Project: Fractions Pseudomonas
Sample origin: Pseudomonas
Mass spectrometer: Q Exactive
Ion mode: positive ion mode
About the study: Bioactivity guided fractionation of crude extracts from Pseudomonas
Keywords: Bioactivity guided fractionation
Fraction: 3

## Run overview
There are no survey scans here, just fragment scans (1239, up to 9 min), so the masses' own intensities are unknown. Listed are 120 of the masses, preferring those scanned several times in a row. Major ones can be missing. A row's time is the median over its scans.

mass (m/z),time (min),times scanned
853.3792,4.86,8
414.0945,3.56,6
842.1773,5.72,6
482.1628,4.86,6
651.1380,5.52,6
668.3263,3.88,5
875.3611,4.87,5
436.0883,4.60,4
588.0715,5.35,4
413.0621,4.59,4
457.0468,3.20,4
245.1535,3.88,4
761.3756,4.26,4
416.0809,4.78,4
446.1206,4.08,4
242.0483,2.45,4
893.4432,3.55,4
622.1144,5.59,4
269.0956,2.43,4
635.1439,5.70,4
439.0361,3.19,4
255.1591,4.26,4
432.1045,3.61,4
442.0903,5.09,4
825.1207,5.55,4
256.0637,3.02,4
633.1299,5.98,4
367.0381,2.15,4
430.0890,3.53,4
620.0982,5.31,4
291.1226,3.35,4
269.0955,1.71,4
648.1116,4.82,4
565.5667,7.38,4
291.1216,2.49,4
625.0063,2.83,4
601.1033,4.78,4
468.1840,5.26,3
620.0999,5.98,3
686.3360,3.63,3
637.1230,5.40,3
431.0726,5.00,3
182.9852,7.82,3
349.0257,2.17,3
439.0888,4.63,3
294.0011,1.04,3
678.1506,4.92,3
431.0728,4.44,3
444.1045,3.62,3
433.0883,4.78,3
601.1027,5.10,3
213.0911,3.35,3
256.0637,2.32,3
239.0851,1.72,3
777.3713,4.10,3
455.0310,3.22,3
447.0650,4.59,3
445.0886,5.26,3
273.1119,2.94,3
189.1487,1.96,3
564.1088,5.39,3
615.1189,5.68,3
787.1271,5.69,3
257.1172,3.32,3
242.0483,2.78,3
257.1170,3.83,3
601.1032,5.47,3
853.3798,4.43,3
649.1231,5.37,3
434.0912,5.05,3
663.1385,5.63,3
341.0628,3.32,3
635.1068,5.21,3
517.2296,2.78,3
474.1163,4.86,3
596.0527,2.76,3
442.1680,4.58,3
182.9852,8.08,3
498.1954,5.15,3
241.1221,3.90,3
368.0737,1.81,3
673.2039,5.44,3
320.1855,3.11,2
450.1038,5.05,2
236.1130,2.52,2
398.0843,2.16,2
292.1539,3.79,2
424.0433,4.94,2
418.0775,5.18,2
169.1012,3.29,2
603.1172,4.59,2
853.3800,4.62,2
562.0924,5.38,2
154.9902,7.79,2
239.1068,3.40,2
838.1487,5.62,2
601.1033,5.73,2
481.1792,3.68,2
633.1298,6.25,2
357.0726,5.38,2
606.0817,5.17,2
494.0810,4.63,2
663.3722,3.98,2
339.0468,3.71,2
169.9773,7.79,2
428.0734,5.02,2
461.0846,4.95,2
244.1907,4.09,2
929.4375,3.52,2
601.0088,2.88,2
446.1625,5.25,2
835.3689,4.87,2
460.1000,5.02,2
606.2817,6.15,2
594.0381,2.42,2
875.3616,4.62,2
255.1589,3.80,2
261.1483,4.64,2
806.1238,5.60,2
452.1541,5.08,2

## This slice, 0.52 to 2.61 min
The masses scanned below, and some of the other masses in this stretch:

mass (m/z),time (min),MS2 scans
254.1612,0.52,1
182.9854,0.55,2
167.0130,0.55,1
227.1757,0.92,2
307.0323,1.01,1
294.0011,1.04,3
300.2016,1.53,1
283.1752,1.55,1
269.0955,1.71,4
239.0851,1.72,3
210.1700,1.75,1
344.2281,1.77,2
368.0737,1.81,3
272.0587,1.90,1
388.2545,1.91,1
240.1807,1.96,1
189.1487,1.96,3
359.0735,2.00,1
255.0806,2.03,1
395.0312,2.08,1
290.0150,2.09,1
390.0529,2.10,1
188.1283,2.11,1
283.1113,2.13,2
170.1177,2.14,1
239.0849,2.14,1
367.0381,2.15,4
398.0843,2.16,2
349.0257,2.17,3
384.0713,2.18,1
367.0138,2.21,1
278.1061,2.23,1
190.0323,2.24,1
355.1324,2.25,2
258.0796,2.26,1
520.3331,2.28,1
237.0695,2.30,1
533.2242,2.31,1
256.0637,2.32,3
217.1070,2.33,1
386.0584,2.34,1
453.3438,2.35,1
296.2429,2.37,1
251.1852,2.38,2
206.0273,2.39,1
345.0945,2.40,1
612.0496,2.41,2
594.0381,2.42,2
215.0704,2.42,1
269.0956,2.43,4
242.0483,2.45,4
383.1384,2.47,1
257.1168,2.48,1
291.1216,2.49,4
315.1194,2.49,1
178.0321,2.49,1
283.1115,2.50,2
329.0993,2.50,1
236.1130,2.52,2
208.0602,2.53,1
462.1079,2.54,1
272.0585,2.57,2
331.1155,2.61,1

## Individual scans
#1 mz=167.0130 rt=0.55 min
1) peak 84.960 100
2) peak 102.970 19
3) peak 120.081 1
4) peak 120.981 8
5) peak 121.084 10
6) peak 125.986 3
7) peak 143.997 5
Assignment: Likely inorganic or metal-containing ion. Estimated probability 0.80.

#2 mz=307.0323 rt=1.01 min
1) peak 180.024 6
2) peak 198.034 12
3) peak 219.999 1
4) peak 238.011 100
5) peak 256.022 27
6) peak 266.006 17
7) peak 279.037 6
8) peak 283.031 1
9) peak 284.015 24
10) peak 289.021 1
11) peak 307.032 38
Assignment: Candidate ion formulas, none certain: C14H6F3N2O3+, score 0.82. Top candidate: [M+H]+ of C14H5F3N2O3. If C14H6F3N2O3+: fragments: 279.037 C13H6F3N2O2+, 238.011 C11H3F3NO2+.

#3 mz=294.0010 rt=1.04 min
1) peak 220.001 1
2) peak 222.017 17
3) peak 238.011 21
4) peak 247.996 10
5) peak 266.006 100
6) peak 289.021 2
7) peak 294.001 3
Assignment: Candidate ion formulas, none certain: C10H9KNO7+, score 0.57. Top candidate: [M+K]+ of C10H9NO7. If C10H9KNO7+: fragment formulas: 266.006 C9H9KNO6+, 247.996 C9H7KNO5+, 238.011 C8H9KNO5+, 222.017 C8H9KNO4+. Mass differences fit CO to 266.006, CH2O2 to 247.996.

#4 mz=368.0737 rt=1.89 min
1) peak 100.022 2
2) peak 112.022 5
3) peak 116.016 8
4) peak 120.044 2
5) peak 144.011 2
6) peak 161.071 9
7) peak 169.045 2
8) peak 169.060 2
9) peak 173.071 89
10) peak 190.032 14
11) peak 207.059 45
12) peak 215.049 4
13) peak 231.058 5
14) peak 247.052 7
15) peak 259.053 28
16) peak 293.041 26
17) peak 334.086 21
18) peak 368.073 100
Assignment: Likely formula C15H17N3O4S2 ([M+H]+, ion C15H18N3O4S2+). Estimated probability 0.76. Class: Carboxylic acids and derivatives.
Peak formulas, by exact mass:
112.022 = C5H6NS+
116.016 = C4H6NOS+
161.071 = C9H9N2O+
173.071 = C10H9N2O+
190.032 = C10H8NOS+
207.059 = C10H11N2OS+
215.049 = C8H11N2O3S+
231.058 = C12H11N2OS+
259.053 = C13H11N2O2S+
293.041 = C13H13N2O2S2+ (loss of C2H5NO2)
334.086 = C15H16N3O4S+ (loss of H2S)
368.073 = C15H18N3O4S2+ (precursor)

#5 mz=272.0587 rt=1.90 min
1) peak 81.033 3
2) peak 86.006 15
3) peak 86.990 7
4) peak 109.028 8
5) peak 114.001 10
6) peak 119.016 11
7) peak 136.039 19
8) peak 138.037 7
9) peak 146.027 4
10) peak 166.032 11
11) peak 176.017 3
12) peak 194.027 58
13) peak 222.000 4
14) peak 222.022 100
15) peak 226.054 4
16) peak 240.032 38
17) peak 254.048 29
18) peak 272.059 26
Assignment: Likely formula C11H13NO5S ([M+H]+, ion C11H14NO5S+). Estimated probability 0.88.
Peak formulas, by exact mass:
86.006 = C3H4NS+
86.990 = C3H3OS+
109.028 = C6H5O2+
114.001 = C4H4NOS+
119.016 = C4H7O2S+
136.039 = C7H6NO2+
138.037 = C7H8NS+
166.032 = C8H8NOS+
194.027 = C9H8NO2S+ (loss of C2H6O3)
222.022 = C10H8NO3S+
240.032 = C10H10NO4S+ (loss of CH4O)
254.048 = C11H12NO4S+ (loss of H2O)
272.059 = C11H14NO5S+ (precursor)

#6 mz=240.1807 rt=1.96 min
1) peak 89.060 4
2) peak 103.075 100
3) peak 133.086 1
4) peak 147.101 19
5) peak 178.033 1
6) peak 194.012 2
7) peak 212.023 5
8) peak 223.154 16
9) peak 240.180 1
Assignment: Best structure, with high confidence: Tetraglyme, COCCOCCOCCOCCOC (C10H22O5, [M+NH4]+). Estimated probability 0.97.
Ranked candidates for C10H22O5 [M+NH4]+:
Tetraglyme, COCCOCCOCCOCCOC 0.97
none of these 0.03
Peak formulas, by exact mass:
89.060 = C4H9O2+ (piece *COCCOC)
103.075 = C5H11O2+ (piece *CCOCCOC)
147.101 = C7H15O3+ (piece *CCOCCOCCOC)
223.154 = C10H23O5+ (loss of NH3)
240.180 = C10H26NO5+ (precursor)

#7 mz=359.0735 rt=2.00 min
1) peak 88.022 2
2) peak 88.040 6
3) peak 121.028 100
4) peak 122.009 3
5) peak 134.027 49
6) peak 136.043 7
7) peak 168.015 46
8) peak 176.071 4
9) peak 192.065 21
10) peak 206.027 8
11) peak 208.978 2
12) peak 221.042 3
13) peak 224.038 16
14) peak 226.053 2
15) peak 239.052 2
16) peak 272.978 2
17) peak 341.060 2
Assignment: Likely formula C14H18N2O5S2 ([M+H]+, ion C14H19N2O5S2+). Estimated probability 0.97.
Peak formulas, by exact mass:
88.040 = C3H6NO2+
121.028 = C7H5O2+
134.027 = C4H8NO2S+
136.043 = C4H10NO2S+
168.015 = C4H10NO2S2+
192.065 = C10H10NO3+
206.027 = C10H8NO2S+
224.038 = C10H10NO3S+

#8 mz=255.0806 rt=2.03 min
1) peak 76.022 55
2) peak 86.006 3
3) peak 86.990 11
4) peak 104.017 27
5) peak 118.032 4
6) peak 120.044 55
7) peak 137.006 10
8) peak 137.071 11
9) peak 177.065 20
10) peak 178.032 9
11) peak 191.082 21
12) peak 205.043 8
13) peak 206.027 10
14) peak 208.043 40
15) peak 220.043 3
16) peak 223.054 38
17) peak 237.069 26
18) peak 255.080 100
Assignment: Candidate ion formulas, none certain: C11H15N2O3S+, score 0.64. Top candidate: [M+H]+ of C11H14N2O3S. If C11H15N2O3S+: peaks explained: 237.069 C11H13N2O2S+, 223.054 C10H11N2O2S+, 220.043 C11H10NO2S+, 208.043 C10H10NO2S+, 206.027 C10H8NO2S+, 205.043 C10H9N2OS+, 191.082 C10H11N2O2+, 178.032 C9H8NOS+, 177.065 C9H9N2O2+, 137.071 C7H9N2O+, 137.006 C7H5OS+, 120.044 C7H6NO+, 118.032 C4H8NOS+, 104.017 C3H6NOS+, 86.990 C3H3OS+, 86.006 C3H4NS+, 76.022 C2H6NS+. Mass differences fit H2O to 237.069, CH4O to 223.054.

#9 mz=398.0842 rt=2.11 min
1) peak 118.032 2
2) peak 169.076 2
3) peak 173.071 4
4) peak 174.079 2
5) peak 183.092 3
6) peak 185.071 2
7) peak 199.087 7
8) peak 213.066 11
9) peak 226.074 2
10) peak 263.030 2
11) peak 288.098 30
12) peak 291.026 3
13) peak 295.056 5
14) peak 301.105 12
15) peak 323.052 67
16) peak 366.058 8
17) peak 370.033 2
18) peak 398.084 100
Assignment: Candidate ion formulas, none certain: C16H20N3O5S2+, score 0.70. Top candidate: [M+H]+ of C16H19N3O5S2. If C16H20N3O5S2+: peaks explained: 366.058 C15H16N3O4S2+, 323.052 C14H15N2O3S2+, 295.056 C13H15N2O2S2+, 288.098 C14H14N3O4+, 213.066 C12H9N2O2+, 199.087 C12H11N2O+, 183.092 C12H11N2+, 173.071 C10H9N2O+. Mass differences fit CH4O to 366.058, C2H5NO2 to 323.052.

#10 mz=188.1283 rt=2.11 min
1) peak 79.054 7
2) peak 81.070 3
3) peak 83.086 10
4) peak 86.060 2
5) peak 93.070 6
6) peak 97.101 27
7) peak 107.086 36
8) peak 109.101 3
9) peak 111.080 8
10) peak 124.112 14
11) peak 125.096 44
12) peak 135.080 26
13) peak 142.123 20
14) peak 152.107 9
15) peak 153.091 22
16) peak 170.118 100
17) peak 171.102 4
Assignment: Tentatively 9-amino-9-oxononanoic acid, NC(=O)CCCCCCCC(=O)O (C9H17NO3, [M+H]+). Estimated probability 0.53. Class: Fatty Acyls.
Ranked candidates for C9H17NO3 [M+H]+:
9-amino-9-oxononanoic acid, NC(=O)CCCCCCCC(=O)O 0.53
8-amino-7-oxononanoic acid, CC(N)C(=O)CCCCCC(=O)O 0.07
8-amino-2-methyl-8-oxooctanoic acid, CC(CCCCCC(N)=O)C(=O)O 0.05
none of these 0.35
Peak formulas, by exact mass:
79.054 = C6H7+
83.086 = C6H11+
93.070 = C7H9+
97.101 = C7H13+ (loss of C2H5NO3)
107.086 = C8H11+
111.080 = C7H11O+ (loss of C2H7NO2)
124.112 = C8H14N+ (loss of CH2O2 + H2O)
125.096 = C8H13O+ (loss of CH5NO2)
135.080 = C9H11O+ (loss of 2 H2O + NH3)
142.123 = C8H16NO+ (loss of CH2O2)
152.107 = C9H14NO+ (loss of 2 H2O)
153.091 = C9H13O2+ (loss of H2O + NH3)
170.118 = C9H16NO2+ (loss of H2O)
171.102 = C9H15O3+ (loss of NH3)

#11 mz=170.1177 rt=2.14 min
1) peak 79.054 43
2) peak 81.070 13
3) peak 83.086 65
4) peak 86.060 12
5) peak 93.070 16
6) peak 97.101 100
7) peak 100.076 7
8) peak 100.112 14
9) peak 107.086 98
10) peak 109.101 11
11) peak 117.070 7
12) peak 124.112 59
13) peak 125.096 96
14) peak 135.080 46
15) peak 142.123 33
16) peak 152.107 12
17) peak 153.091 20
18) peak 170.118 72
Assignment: Comes out with scan 10, and the two masses fit one molecule, C9H17NO3, as [M+H]+ there and [M+H-H2O]+ here. So this ion is probably C9H16NO2+.
Peak formulas, by exact mass:
79.054 = C6H7+ (loss of C3H9NO2)
81.070 = C6H9+ (loss of C3H7NO2)
83.086 = C6H11+ (loss of C3H5NO2)
86.060 = C4H8NO+ (loss of C5H8O)
93.070 = C7H9+ (loss of C2H7NO2)
97.101 = C7H13+ (loss of C2H3NO2)
100.076 = C5H10NO+ (loss of C4H6O)
100.112 = C6H14N+ (loss of C3H2O2)
107.086 = C8H11+ (loss of CH5NO2)
109.101 = C8H13+ (loss of CH3NO2)
117.070 = C9H9+ (loss of 2 H2O + NH3)
124.112 = C8H14N+ (loss of CH2O2)
125.096 = C8H13O+ (loss of CH3NO)
135.080 = C9H11O+ (loss of H2O + NH3)
142.123 = C8H16NO+ (loss of CO)
152.107 = C9H14NO+ (loss of H2O)
153.091 = C9H13O2+ (loss of NH3)
170.118 = C9H16NO2+ (precursor)

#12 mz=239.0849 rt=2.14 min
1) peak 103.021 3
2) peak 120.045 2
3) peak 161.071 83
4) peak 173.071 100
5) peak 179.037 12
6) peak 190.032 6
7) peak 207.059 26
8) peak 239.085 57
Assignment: Likely formula C11H14N2O2S ([M+H]+, ion C11H15N2O2S+). Estimated probability 0.88.
Peak formulas, by exact mass:
161.071 = C9H9N2O+ (loss of C2H6OS)
173.071 = C10H9N2O+
190.032 = C10H8NOS+
207.059 = C10H11N2OS+ (loss of CH4O)
239.085 = C11H15N2O2S+ (precursor)

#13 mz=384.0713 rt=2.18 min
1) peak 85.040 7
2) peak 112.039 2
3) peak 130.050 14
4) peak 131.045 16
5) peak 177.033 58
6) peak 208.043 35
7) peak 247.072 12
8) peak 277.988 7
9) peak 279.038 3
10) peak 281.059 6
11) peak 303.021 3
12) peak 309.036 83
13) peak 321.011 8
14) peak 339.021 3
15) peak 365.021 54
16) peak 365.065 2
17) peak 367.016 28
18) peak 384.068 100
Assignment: By mass alone: 130.050 C5H8NO3+, 85.040 C3H5N2O+.

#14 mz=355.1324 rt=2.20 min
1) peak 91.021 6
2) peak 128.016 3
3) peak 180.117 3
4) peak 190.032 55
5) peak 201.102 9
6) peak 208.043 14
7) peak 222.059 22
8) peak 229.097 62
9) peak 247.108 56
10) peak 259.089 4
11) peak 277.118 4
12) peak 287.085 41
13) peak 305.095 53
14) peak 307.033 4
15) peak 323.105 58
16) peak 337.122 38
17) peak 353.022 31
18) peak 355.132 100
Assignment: Best ion formula, uncertain: C16H23N2O5S+. Estimated probability 0.69.
Peak formulas, by exact mass:
91.021 = C3H7OS+
128.016 = C5H6NOS+
190.032 = C10H8NOS+
201.102 = C12H13N2O+
208.043 = C10H10NO2S+
222.059 = C11H12NO2S+
229.097 = C13H13N2O2+
247.108 = C13H15N2O3+
259.089 = C14H15N2OS+
277.118 = C14H17N2O4+ (loss of C2H6OS)
287.085 = C15H15N2O2S+
305.095 = C15H17N2O3S+
323.105 = C15H19N2O4S+ (loss of CH4O)
337.122 = C16H21N2O4S+ (loss of H2O)
355.132 = C16H23N2O5S+ (precursor)

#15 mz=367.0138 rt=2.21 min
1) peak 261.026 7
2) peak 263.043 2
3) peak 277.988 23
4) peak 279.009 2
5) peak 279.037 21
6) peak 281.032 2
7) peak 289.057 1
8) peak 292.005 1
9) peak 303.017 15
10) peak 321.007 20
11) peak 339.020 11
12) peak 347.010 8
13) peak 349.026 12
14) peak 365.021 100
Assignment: Mass differences fit CO to 339.020, CH2O2 to 321.007.

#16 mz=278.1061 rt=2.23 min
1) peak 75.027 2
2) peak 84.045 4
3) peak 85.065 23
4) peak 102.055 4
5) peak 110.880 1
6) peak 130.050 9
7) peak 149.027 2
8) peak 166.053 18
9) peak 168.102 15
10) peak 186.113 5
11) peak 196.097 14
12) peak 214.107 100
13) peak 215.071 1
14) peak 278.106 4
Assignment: Best ion formula, uncertain: C11H20NO5S+. Estimated probability 0.51.
Peak formulas, by exact mass:
84.045 = C4H6NO+
85.065 = C5H9O+
102.055 = C4H8NO2+
130.050 = C5H8NO3+
166.053 = C5H12NO3S+
168.102 = C9H14NO2+
186.113 = C9H16NO3+ (loss of C2H4O2S)
196.097 = C10H14NO3+
214.107 = C10H16NO4+ (loss of CH4OS)
278.106 = C11H20NO5S+ (precursor)

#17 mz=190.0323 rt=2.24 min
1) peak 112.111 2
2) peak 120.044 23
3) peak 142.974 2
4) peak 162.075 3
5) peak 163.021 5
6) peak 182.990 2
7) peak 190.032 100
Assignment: The ion is C10H8NOS+. Possibly formed in the source. Estimated probability 0.93.
Peak formulas, by exact mass:
120.044 = C7H6NO+ (loss of C3H2S)
163.021 = C9H7OS+ (loss of HCN)
190.032 = C10H8NOS+ (precursor)

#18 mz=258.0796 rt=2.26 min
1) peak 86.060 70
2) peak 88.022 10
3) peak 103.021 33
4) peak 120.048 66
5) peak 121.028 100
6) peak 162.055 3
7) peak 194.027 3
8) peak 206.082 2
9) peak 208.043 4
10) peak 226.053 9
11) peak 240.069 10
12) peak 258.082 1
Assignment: Best ion formula, uncertain: C11H16NO4S+. Estimated probability 0.87. Class: Benzene and substituted derivatives.
Peak formulas, by exact mass:
86.060 = C4H8NO+
88.022 = C3H6NS+
103.021 = C4H7OS+
120.048 = C4H10NOS+
121.028 = C7H5O2+
226.053 = C10H12NO3S+ (loss of CH4O)
240.069 = C11H14NO3S+ (loss of H2O)
258.082 = C11H16NO4S+ (precursor)

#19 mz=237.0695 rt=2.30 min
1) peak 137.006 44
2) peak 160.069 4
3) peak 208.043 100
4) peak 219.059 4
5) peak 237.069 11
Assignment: Likely formula C11H12N2O2S ([M+H]+, ion C11H13N2O2S+). Estimated probability 0.88.
Peak formulas, by exact mass:
137.006 = C7H5OS+
208.043 = C10H10NO2S+ (loss of CH3N)
219.059 = C11H11N2OS+ (loss of H2O)
237.069 = C11H13N2O2S+ (precursor)

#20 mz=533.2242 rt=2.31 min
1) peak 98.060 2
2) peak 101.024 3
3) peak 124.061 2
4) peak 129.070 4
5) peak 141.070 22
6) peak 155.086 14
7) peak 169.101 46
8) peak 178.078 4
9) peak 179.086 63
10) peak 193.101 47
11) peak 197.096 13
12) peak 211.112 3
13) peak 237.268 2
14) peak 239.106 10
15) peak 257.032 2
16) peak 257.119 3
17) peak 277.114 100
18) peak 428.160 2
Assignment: By mass alone: 169.101 C13H13+, 155.086 C12H11+, 141.070 C11H9+.

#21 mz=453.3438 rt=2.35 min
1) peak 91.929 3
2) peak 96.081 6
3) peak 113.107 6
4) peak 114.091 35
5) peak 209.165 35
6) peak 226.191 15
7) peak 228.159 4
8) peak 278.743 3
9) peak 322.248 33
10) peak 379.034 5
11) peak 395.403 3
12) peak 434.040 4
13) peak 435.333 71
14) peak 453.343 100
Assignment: The ion is C24H45N4O4+. Estimated probability 0.99.
Peak formulas, by exact mass:
96.081 = C6H10N+
113.107 = C6H13N2+
114.091 = C6H12NO+
209.165 = C12H21N2O+
226.191 = C12H24N3O+
228.159 = C12H22NO3+
322.248 = C18H32N3O2+
435.333 = C24H43N4O3+ (loss of H2O)
453.343 = C24H45N4O4+ (precursor)

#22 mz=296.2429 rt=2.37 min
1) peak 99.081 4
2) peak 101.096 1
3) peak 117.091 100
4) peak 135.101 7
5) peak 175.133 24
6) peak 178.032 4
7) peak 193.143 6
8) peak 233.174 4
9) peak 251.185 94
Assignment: Tentatively CCOCC(C)OCC(C)OCC(C)OCC(C)O (C14H30O5, [M+NH4]+). Estimated probability 0.53. Class: Organooxygen compounds.
Ranked candidates for C14H30O5 [M+NH4]+:
CCOCC(C)OCC(C)OCC(C)OCC(C)O 0.53
2-[2-[2-(2-ethoxypropoxy)propoxy]propoxy]propan-1-ol, CCOC(C)COC(C)COC(C)COC(C)CO 0.06
none of these 0.41
Peak formulas, by exact mass:
99.081 = C6H11O+
117.091 = C6H13O2+
135.101 = C6H15O3+
193.143 = C9H21O4+
251.185 = C12H27O5+ (loss of C2H7N)

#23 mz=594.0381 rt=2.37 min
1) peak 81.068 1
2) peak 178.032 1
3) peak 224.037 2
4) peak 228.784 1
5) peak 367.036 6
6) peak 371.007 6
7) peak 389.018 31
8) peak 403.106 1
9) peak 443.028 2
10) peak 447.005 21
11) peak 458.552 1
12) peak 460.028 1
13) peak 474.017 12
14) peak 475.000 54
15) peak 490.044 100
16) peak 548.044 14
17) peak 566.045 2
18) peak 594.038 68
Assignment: Candidate ion formulas, none certain: C18H23NNaO16P2+, score 0.16.

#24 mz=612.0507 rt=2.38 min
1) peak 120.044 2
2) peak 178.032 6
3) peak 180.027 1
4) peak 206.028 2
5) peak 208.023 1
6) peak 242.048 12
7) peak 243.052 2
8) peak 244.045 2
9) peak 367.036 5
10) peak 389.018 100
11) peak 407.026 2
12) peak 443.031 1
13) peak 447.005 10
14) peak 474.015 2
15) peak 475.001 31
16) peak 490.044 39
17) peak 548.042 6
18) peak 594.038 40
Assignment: Candidate ion formulas, none certain: C25H20NNaO14P+, score 0.27.

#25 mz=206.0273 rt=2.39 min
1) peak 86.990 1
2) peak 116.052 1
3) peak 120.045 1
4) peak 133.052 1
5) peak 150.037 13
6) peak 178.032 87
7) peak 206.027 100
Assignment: The ion is C10H8NO2S+. Estimated probability 0.99.
Peak formulas, by exact mass:
150.037 = C8H8NS+ (loss of C2O2)
178.032 = C9H8NOS+ (loss of CO)
206.027 = C10H8NO2S+ (precursor)

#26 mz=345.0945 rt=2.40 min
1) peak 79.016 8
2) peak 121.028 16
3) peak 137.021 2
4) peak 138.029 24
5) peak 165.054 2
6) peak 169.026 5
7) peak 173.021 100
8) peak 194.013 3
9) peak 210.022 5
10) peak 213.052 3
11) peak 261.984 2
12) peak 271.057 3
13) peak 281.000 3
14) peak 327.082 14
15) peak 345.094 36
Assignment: Candidate ion formulas, none certain: C16H18NaO7+, score 0.84. Top candidate: [M+Na]+ of C16H18O7. If C16H18NaO7+: peaks explained: 327.082 C16H16NaO6+, 173.021 C8H6NaO3+, 169.026 C9H6NaO2+, 121.028 C7H5O2+, 79.016 C3H4NaO+.

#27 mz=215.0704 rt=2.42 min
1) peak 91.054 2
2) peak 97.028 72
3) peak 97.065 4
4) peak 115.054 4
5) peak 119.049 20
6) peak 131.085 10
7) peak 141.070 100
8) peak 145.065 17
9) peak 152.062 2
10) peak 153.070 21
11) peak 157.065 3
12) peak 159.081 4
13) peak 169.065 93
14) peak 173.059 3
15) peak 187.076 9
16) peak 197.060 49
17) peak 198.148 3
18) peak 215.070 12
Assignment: The ion is C13H11O3+. Estimated probability 0.99.
Peak formulas, by exact mass:
97.028 = C5H5O2+
119.049 = C8H7O+ (loss of C5H4O2)
131.085 = C10H11+ (loss of C3O3)
141.070 = C11H9+ (loss of C2H2O3)
145.065 = C10H9O+ (loss of C3H2O2)
153.070 = C12H9+ (loss of CH2O3)
169.065 = C12H9O+ (loss of CH2O2)
187.076 = C12H11O2+ (loss of CO)
197.060 = C13H9O2+ (loss of H2O)
215.070 = C13H11O3+ (precursor)

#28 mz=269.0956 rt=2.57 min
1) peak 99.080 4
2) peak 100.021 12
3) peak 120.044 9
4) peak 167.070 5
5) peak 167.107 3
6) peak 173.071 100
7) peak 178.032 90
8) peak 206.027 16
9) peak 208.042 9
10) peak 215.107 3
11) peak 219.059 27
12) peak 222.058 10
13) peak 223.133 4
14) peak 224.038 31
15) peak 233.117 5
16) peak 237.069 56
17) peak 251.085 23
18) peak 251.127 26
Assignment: Likely formula C12H16N2O3S ([M+H]+, ion C12H17N2O3S+). Estimated probability 0.88.
Peak formulas, by exact mass:
100.021 = C4H6NS+
120.044 = C7H6NO+
167.070 = C9H11O3+
173.071 = C10H9N2O+
178.032 = C9H8NOS+ (loss of C3H9NO2)
206.027 = C10H8NO2S+
208.042 = C10H10NO2S+ (loss of C2H7NO)
219.059 = C11H11N2OS+
222.058 = C11H12NO2S+ (loss of CH5NO)
224.038 = C10H10NO3S+ (loss of C2H7N)
237.069 = C11H13N2O2S+ (loss of CH4O)
251.085 = C12H15N2O2S+ (loss of H2O)

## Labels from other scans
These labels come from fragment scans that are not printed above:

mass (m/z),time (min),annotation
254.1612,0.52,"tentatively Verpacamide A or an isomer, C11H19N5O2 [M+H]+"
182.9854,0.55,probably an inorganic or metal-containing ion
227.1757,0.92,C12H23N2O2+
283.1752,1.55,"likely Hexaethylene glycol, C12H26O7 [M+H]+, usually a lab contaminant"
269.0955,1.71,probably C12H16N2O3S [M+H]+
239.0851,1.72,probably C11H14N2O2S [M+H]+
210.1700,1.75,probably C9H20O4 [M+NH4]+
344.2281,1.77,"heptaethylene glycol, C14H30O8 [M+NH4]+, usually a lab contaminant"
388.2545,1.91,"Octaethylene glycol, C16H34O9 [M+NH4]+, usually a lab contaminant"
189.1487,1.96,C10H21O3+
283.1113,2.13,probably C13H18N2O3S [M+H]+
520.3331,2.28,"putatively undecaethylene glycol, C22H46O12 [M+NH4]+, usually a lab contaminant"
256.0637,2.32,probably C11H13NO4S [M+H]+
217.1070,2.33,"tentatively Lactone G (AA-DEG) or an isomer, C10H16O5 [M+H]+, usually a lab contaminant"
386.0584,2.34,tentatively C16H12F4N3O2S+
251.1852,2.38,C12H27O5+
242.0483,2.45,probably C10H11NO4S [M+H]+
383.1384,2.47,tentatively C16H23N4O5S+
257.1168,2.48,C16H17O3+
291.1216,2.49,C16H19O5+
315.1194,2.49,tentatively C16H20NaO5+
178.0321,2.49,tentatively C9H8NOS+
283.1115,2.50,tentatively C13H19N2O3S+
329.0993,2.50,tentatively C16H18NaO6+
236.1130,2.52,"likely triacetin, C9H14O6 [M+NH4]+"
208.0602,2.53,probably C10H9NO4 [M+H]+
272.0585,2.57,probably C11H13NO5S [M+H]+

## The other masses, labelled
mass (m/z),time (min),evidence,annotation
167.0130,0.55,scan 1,probably an inorganic or metal-containing ion
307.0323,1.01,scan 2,unknown
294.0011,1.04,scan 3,unknown
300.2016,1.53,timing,"probably [M+NH4]+ of the molecule that gives 283.1752 (likely Hexaethylene glycol), usually a lab contaminant"
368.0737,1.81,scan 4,probably C15H17N3O4S2 [M+H]+
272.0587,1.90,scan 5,probably C11H13NO5S [M+H]+
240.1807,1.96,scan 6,"Tetraglyme, C10H22O5 [M+NH4]+, usually a lab contaminant"
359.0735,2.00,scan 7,probably C14H18N2O5S2 [M+H]+
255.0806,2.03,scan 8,unknown
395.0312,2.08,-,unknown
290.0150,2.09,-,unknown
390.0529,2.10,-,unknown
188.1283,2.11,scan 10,"tentatively 9-amino-9-oxononanoic acid, C9H17NO3 [M+H]+"
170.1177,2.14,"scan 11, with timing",probably [M+H-H2O]+ of the molecule that gives 188.1283 (tentatively 9-amino-9-oxononanoic acid)
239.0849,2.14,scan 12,probably C11H14N2O2S [M+H]+
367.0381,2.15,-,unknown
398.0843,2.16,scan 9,unknown
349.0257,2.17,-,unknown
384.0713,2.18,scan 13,unknown
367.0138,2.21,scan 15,unknown
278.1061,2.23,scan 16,tentatively C11H20NO5S+
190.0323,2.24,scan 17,probably C10H8NOS+
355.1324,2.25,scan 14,tentatively C16H23N2O5S+
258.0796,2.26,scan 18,tentatively C11H16NO4S+
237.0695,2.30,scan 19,probably C11H12N2O2S [M+H]+
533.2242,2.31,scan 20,unknown
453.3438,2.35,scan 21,C24H45N4O4+
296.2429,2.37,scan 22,"tentatively CCOCC(C)OCC(C)OCC(C)OCC(C)O, C14H30O5 [M+NH4]+, usually a lab contaminant"
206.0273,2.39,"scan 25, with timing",probably [M+H-2H2O]+ of the molecule that gives 242.0483 (C10H11NO4S)
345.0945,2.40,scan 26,unknown
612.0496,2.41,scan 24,unknown
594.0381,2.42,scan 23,unknown
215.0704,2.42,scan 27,C13H11O3+
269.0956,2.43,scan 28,probably C12H16N2O3S [M+H]+
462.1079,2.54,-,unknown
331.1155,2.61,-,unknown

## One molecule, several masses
- At 1.55 min, 2 masses probably come from one molecule, likely Hexaethylene glycol (C12H26O7), usually a lab contaminant: 283.1752 [M+H]+ and 300.2016 [M+NH4]+.
- At 2.11 min, 2 masses probably come from one molecule, tentatively 9-amino-9-oxononanoic acid (C9H17NO3): 188.1283 [M+H]+ and 170.1177 [M+H-H2O]+.
- At 2.45 min, 2 masses probably come from one molecule, C10H11NO4S: 242.0483 [M+H]+ and 206.0273 [M+H-2H2O]+.